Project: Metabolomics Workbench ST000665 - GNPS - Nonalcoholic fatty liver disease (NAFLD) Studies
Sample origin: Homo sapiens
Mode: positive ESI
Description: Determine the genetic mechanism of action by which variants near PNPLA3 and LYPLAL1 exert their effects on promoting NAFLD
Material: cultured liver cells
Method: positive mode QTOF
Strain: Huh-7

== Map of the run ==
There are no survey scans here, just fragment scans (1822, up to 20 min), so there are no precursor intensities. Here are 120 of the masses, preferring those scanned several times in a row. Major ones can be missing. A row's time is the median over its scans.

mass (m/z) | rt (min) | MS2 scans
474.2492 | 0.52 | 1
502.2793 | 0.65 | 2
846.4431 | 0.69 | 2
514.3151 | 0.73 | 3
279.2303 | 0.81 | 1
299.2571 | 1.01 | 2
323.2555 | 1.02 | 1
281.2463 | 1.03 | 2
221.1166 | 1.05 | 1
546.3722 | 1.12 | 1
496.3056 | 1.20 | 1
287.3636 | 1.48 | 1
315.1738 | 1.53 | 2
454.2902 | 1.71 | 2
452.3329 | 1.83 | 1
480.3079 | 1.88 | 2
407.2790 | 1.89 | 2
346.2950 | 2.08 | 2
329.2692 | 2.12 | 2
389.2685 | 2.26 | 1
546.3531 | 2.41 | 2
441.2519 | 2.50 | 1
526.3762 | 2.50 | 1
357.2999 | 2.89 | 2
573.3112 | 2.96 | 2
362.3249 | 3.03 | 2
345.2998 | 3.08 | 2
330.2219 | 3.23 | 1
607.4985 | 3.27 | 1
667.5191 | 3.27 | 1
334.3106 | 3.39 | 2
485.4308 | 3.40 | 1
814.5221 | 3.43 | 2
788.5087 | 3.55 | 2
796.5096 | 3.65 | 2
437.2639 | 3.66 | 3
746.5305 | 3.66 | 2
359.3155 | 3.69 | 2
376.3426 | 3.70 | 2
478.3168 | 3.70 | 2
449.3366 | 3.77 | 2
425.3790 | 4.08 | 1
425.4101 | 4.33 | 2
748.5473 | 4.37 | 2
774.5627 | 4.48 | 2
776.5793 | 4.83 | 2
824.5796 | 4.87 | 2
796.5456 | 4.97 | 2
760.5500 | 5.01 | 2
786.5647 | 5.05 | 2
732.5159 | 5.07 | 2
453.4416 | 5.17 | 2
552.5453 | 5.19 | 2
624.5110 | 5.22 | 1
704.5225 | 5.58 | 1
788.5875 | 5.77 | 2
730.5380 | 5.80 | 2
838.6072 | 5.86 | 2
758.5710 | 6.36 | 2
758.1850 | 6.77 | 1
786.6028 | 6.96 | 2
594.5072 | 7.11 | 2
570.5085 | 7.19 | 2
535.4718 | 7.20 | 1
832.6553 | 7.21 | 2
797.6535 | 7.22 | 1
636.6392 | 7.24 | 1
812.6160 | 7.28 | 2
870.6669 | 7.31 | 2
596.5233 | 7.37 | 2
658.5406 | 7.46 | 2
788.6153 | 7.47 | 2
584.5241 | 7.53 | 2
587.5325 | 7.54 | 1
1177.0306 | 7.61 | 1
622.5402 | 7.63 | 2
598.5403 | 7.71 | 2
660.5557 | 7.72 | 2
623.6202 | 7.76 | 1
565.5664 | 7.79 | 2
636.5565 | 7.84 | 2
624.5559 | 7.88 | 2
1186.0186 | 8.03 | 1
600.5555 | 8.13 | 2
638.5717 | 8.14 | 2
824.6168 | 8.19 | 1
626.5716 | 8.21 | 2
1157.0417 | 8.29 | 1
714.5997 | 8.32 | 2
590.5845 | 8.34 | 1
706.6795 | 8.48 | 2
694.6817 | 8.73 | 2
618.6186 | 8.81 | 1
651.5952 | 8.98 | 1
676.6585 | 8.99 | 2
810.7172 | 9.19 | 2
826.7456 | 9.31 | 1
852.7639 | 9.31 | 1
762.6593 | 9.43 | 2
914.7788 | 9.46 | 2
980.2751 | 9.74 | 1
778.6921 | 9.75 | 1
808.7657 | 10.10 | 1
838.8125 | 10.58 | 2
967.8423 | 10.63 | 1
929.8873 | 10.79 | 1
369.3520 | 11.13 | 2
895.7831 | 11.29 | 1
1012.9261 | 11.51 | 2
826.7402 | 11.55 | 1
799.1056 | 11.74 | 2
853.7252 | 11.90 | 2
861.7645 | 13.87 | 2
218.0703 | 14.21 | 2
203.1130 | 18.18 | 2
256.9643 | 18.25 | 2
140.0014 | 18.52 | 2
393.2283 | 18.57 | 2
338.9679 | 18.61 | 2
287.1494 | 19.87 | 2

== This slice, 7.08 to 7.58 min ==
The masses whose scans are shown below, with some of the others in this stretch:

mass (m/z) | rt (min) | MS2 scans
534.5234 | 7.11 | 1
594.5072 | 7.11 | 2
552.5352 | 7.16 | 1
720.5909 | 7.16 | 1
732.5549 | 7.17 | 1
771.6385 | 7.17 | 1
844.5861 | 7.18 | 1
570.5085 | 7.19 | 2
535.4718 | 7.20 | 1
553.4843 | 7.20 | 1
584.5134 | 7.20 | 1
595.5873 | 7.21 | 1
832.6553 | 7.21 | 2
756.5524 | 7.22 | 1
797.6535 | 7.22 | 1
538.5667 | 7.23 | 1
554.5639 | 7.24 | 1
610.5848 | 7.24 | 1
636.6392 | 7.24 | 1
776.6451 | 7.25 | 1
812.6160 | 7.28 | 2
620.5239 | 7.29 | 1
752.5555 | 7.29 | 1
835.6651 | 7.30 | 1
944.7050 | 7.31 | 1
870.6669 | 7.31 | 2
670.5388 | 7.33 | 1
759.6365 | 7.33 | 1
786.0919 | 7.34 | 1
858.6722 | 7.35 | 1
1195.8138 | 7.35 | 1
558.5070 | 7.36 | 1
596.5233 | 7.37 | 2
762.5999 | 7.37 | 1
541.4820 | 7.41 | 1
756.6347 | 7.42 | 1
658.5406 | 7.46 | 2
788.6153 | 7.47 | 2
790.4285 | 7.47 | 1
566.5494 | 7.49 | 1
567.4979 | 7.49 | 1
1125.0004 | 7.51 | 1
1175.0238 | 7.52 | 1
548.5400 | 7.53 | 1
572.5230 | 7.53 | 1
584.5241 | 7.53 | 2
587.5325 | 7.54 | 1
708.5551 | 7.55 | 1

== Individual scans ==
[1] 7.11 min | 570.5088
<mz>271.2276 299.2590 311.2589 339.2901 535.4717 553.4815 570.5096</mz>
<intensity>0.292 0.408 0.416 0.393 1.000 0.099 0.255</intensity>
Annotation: Lipid: DG 31:1 (C34H64O5, [M+NH4]+).
Peaks:
  271.2276: C16H31O3+
  299.2590: C18H35O3+
  311.2589: C19H35O3+
  339.2901: C21H39O3+
  535.4717: C34H63O4+
  553.4815: C34H65O5+
  570.5096: C34H68NO5+ (precursor)

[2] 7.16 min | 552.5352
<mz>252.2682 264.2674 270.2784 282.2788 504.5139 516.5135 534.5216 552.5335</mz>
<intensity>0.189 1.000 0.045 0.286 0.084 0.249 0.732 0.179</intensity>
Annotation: Fragments are those of a ceramide. Mass fits Cer 18:1;O2/17:0, C35H69NO3, as [M+H]+. Double-bond positions are not determined.
Peaks:
  252.2682: C17H34N+
  264.2674: C18H34N+
  270.2784: C17H36NO+
  282.2788: C18H36NO+
  504.5139: C34H66NO+
  516.5135: C35H66NO+
  552.5335: C35H70NO3+ (precursor)

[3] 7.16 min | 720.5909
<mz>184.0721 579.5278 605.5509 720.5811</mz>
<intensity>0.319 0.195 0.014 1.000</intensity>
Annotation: ether phosphatidylcholine; PC O-32:0; C40H82NO7P; [M+H]+. Sum composition; the individual chains are not resolved.
Peaks:
  605.5509: C39H73O4+

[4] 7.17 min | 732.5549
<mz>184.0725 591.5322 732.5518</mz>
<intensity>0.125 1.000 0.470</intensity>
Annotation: Composition C40H79NO8P+; not identified further. (p = 0.93).
Peaks:
  184.0725: C5H15NO4P+
  591.5322: C38H71O4+
  732.5518: C40H79NO8P+ (precursor)

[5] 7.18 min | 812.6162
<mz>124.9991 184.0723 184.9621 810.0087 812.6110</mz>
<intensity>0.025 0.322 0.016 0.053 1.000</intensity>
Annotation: phosphatidylcholine; PC 38:3; C46H86NO8P; [M+H]+.
Peaks:
  124.9991: C2H6O4P+
  812.6110: C46H87NO8P+ (precursor)

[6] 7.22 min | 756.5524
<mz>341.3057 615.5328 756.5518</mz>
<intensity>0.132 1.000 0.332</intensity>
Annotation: Level 3: PE 37:3 | C42H78NO8P | [M+H]+.
Peaks:
  341.3057: C21H41O3+
  615.5328: C40H71O4+
  756.5518: C42H79NO8P+ (precursor)

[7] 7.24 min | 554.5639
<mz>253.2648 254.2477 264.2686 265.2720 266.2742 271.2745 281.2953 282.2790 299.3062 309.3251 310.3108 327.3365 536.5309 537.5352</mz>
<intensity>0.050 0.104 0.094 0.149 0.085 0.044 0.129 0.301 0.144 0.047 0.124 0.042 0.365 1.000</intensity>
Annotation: Candidate ion formulas, none certain: C34H72N3O2+ 0.19.

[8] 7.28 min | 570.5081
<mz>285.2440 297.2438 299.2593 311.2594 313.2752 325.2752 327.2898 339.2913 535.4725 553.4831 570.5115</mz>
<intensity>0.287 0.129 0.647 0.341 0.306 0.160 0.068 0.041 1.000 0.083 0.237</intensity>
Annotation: Level 3: DG 31:1 | C34H64O5 | [M+NH4]+.
Peaks:
  285.2440: C17H33O3+
  297.2438: C18H33O3+
  299.2593: C18H35O3+
  311.2594: C19H35O3+
  313.2752: C19H37O3+
  325.2752: C20H37O3+
  327.2898: C20H39O3+
  339.2913: C21H39O3+
  535.4725: C34H63O4+
  553.4831: C34H65O5+
  570.5115: C34H68NO5+ (precursor)

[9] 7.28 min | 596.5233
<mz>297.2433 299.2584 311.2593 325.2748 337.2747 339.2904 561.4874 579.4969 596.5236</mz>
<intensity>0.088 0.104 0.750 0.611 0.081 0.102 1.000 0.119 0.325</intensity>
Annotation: diacylglycerol; DG 16:1_17:1; C36H66O5; [M+NH4]+.
Peaks:
  297.2433: C18H33O3+
  299.2584: C18H35O3+
  311.2593: C19H35O3+
  325.2748: C20H37O3+
  337.2747: C21H37O3+
  339.2904: C21H39O3+
  561.4874: C36H65O4+
  579.4969: C36H67O5+
  596.5236: C36H70NO5+ (precursor)

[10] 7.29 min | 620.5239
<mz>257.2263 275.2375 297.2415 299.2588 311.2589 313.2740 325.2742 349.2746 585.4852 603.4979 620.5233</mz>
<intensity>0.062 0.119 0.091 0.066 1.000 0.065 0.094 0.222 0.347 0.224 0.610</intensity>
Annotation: The fragments point to diacylglycerol: DG 16:1_19:3, C38H66O5, [M+NH4]+. Double-bond positions are not determined.
Peaks:
  257.2263: C19H29+
  275.2375: C19H31O+
  297.2415: C18H33O3+
  299.2588: C18H35O3+
  311.2589: C19H35O3+
  313.2740: C19H37O3+
  325.2742: C20H37O3+
  349.2746: C22H37O3+
  585.4852: C38H65O4+
  603.4979: C38H67O5+
  620.5233: C38H70NO5+ (precursor)

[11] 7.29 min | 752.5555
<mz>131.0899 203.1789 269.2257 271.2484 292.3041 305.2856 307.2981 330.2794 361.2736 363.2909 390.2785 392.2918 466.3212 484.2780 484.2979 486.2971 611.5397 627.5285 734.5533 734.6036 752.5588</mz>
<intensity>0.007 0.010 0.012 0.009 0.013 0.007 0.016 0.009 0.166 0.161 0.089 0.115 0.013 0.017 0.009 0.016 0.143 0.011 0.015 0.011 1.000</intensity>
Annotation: Likely formula C43H78NO7P ([M+H]+, ion C43H79NO7P+). (p = 0.94).
Peaks:
  203.1789: C15H23+
  269.2257: C20H29+
  305.2856: C21H37O+
  307.2981: C21H39O+
  330.2794: C22H36NO+
  361.2736: C23H37O3+
  363.2909: C23H39O3+
  392.2918: C20H43NO4P+
  486.2971: C25H45NO6P+
  611.5397: C41H71O3+
  734.5533: C43H77NO6P+
  752.5588: C43H79NO7P+ (precursor)

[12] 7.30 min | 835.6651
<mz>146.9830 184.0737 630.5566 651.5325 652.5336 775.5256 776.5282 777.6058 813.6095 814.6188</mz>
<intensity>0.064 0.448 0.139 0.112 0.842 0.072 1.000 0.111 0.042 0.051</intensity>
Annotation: Tentative composition C49H92N2O6P+. (p = 0.73).
Peaks:
  184.0737: C5H15NO4P+
  630.5566: C37H77NO4P+
  652.5336: C38H73N2O4P+•
  777.6058: C46H84NO6P+•

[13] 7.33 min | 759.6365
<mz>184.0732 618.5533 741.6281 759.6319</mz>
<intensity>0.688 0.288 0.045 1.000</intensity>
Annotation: Fragments are those of a sphingomyelin. Mass fits SM 38:1;O2, C43H87N2O6P, as [M+H]+.
Peaks:
  184.0732: C5H15NO4P+
  741.6281: C43H86N2O5P+
  759.6319: C43H88N2O6P+ (precursor)

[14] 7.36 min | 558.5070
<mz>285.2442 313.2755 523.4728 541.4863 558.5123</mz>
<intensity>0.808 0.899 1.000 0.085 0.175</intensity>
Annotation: diacylglycerol; DG 14:0_16:0; C33H64O5; [M+NH4]+. The spectrum gives chain length, not branching or attachment site.
Peaks:
  285.2442: C17H33O3+
  313.2755: C19H37O3+
  523.4728: C33H63O4+
  541.4863: C33H65O5+
  558.5123: C33H68NO5+ (precursor)

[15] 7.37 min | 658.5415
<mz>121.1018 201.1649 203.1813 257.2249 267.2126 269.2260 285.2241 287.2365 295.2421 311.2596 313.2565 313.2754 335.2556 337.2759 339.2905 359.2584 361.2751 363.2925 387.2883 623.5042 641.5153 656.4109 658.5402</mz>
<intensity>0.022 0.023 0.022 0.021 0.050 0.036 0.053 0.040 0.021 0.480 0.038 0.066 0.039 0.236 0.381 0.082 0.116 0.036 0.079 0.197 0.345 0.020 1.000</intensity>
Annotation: diacylglycerol; DG 38:6; C41H68O5; [M+NH4]+.
Peaks:
  121.1018: C9H13+
  201.1649: C15H21+
  267.2126: C20H27+
  269.2260: C20H29+
  287.2365: C20H31O+
  295.2421: C22H31+
  311.2596: C19H35O3+
  313.2754: C19H37O3+
  337.2759: C21H37O3+
  339.2905: C21H39O3+
  359.2584: C23H35O3+
  361.2751: C23H37O3+
  363.2925: C23H39O3+
  387.2883: C25H39O3+
  623.5042: C41H67O4+
  641.5153: C41H69O5+
  658.5402: C41H72NO5+ (precursor)

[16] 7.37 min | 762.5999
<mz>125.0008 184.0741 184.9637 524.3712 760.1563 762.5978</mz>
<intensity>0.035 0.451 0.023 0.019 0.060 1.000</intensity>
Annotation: PC 34:0, C42H84NO8P, [M+H]+; phosphatidylcholine by its class-specific fragments.
Peaks:
  125.0008: C2H6O4P+
  184.0741: C5H15NO4P+
  524.3712: C26H55NO7P+
  762.5978: C42H85NO8P+ (precursor)

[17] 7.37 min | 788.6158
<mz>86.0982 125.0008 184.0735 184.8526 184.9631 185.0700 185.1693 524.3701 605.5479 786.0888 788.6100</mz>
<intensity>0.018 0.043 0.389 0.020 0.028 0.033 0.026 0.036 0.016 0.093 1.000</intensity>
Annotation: [M+H]+ of PC 36:1, C44H86NO8P (rule-based lipid annotation). Sum composition; the individual chains are not resolved.
Peaks:
  125.0008: C2H6O4P+
  184.0735: C5H15NO4P+
  524.3701: C26H55NO7P+
  605.5479: C39H73O4+
  788.6100: C44H87NO8P+ (precursor)

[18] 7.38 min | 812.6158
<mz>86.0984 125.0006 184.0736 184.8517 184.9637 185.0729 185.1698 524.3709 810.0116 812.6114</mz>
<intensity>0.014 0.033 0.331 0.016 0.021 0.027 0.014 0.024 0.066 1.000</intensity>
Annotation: Level 3: PC 38:3 | C46H86NO8P | [M+H]+.
Peaks:
  125.0006: C2H6O4P+
  184.0736: C5H15NO4P+
  524.3709: C26H55NO7P+
  812.6114: C46H87NO8P+ (precursor)

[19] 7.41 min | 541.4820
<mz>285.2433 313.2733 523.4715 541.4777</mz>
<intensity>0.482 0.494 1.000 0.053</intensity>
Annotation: Elutes with scan 14, and together they fit one molecule, C33H64O5, as [M+NH4]+ there and [M+H]+ here. The ion is then C33H65O5+.
Peaks:
  285.2433: C17H33O3+
  313.2733: C19H37O3+
  523.4715: C33H63O4+
  541.4777: C33H65O5+ (precursor)

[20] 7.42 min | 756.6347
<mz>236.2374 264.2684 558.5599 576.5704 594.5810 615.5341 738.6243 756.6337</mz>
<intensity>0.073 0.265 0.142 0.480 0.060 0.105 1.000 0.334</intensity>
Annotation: Likely formula C44H85NO8 ([M+H]+, ion C44H86NO8+). (p = 0.98).
Peaks:
  236.2374: C16H30N+
  264.2684: C18H34N+
  558.5599: C38H72NO+
  576.5704: C38H74NO2+
  594.5810: C38H76NO3+
  738.6243: C44H84NO7+
  756.6337: C44H86NO8+ (precursor)

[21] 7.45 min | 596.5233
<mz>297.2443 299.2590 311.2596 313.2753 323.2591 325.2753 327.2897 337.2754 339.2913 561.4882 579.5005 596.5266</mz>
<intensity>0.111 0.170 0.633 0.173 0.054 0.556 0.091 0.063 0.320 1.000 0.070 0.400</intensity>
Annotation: DG 33:2, C36H66O5, [M+NH4]+; diacylglycerol by its class-specific fragments. Only the total of carbons and double bonds is known.
Peaks:
  297.2443: C18H33O3+
  299.2590: C18H35O3+
  311.2596: C19H35O3+
  313.2753: C19H37O3+
  323.2591: C20H35O3+
  325.2753: C20H37O3+
  327.2897: C20H39O3+
  337.2754: C21H37O3+
  339.2913: C21H39O3+
  561.4882: C36H65O4+
  579.5005: C36H67O5+
  596.5266: C36H70NO5+ (precursor)

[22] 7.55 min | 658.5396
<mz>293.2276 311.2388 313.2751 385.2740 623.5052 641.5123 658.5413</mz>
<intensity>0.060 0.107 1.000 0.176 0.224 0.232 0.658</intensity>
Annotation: Lipid: DG 16:0_22:6 (C41H68O5, [M+NH4]+).
Peaks:
  293.2276: C22H29+
  311.2388: C22H31O+
  313.2751: C19H37O3+
  385.2740: C25H37O3+
  623.5052: C41H67O4+
  641.5123: C41H69O5+
  658.5413: C41H72NO5+ (precursor)

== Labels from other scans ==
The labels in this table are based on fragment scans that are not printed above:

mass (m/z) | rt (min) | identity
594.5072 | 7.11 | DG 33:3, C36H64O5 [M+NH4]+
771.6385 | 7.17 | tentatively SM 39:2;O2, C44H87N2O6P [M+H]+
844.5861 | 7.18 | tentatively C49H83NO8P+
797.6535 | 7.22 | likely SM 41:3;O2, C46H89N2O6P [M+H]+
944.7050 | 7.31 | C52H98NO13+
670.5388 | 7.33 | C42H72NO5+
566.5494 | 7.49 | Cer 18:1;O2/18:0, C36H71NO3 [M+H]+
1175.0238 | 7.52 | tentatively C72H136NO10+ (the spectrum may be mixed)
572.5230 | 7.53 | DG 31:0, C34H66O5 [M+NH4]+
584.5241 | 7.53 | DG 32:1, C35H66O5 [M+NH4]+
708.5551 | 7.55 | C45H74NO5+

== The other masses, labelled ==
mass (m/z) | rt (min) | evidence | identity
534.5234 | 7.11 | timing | probably [M+H-H2O]+ of the molecule that gives 552.5352 (Cer 18:1;O2/17:0)
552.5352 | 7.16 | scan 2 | Cer 18:1;O2/17:0, C35H69NO3 [M+H]+
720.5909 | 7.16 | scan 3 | PC O-32:0, C40H82NO7P [M+H]+
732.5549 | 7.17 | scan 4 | C40H79NO8P+
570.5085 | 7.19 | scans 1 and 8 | DG 31:1, C34H64O5 [M+NH4]+
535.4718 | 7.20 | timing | probably [M+H-H2O]+ of the molecule that gives 570.5085 (DG 31:1)
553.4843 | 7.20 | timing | probably [M+H]+ of the molecule that gives 570.5085 (DG 31:1)
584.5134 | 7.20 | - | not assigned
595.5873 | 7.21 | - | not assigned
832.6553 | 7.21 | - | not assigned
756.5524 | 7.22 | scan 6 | PE 37:3, C42H78NO8P [M+H]+
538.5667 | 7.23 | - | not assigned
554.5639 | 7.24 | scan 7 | not assigned
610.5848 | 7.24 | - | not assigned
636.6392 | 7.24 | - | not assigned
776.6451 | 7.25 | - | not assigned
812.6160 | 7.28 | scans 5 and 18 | PC 38:3, C46H86NO8P [M+H]+
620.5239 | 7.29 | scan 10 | DG 16:1_19:3, C38H66O5 [M+NH4]+
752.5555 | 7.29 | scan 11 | probably C43H78NO7P [M+H]+
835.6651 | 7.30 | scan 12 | tentatively C49H92N2O6P+
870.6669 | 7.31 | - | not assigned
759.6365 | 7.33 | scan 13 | SM 38:1;O2, C43H87N2O6P [M+H]+
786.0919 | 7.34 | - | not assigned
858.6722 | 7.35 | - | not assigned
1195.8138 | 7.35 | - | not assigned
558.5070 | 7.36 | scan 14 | DG 14:0_16:0, C33H64O5 [M+NH4]+
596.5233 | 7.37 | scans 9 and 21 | DG 16:1_17:1, C36H66O5 [M+NH4]+
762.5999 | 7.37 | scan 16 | PC 34:0, C42H84NO8P [M+H]+
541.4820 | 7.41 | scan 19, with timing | probably [M+H]+ of the molecule that gives 558.5070 (DG 14:0_16:0)
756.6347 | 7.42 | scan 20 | probably C44H85NO8 [M+H]+
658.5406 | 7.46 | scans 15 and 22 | DG 38:6, C41H68O5 [M+NH4]+
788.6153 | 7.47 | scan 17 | PC 36:1, C44H86NO8P [M+H]+
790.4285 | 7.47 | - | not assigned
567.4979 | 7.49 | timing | probably [M+H]+ of the molecule that gives 584.5241 (DG 32:1)
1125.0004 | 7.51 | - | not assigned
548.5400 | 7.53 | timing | probably [M+H-H2O]+ of the molecule that gives 566.5494 (Cer 18:1;O2/18:0)
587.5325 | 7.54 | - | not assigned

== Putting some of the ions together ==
- At 7.16 min, 2 masses probably come from one molecule, Cer 18:1;O2/17:0 (C35H69NO3): 552.5352 [M+H]+ and 534.5234 [M+H-H2O]+.
- At 7.19 min, 3 masses probably come from one molecule, DG 31:1 (C34H64O5): 570.5085 [M+NH4]+, 553.4843 [M+H]+ and 535.4718 [M+H-H2O]+.
- At 7.36 min, 2 masses probably come from one molecule, DG 14:0_16:0 (C33H64O5): 558.5070 [M+NH4]+ and 541.4820 [M+H]+.
- At 7.49 min, 2 masses probably come from one molecule, Cer 18:1;O2/18:0 (C36H71NO3): 566.5494 [M+H]+ and 548.5400 [M+H-H2O]+.
- At 7.53 min, 2 masses probably come from one molecule, DG 32:1 (C35H66O5): 584.5241 [M+NH4]+ and 567.4979 [M+H]+.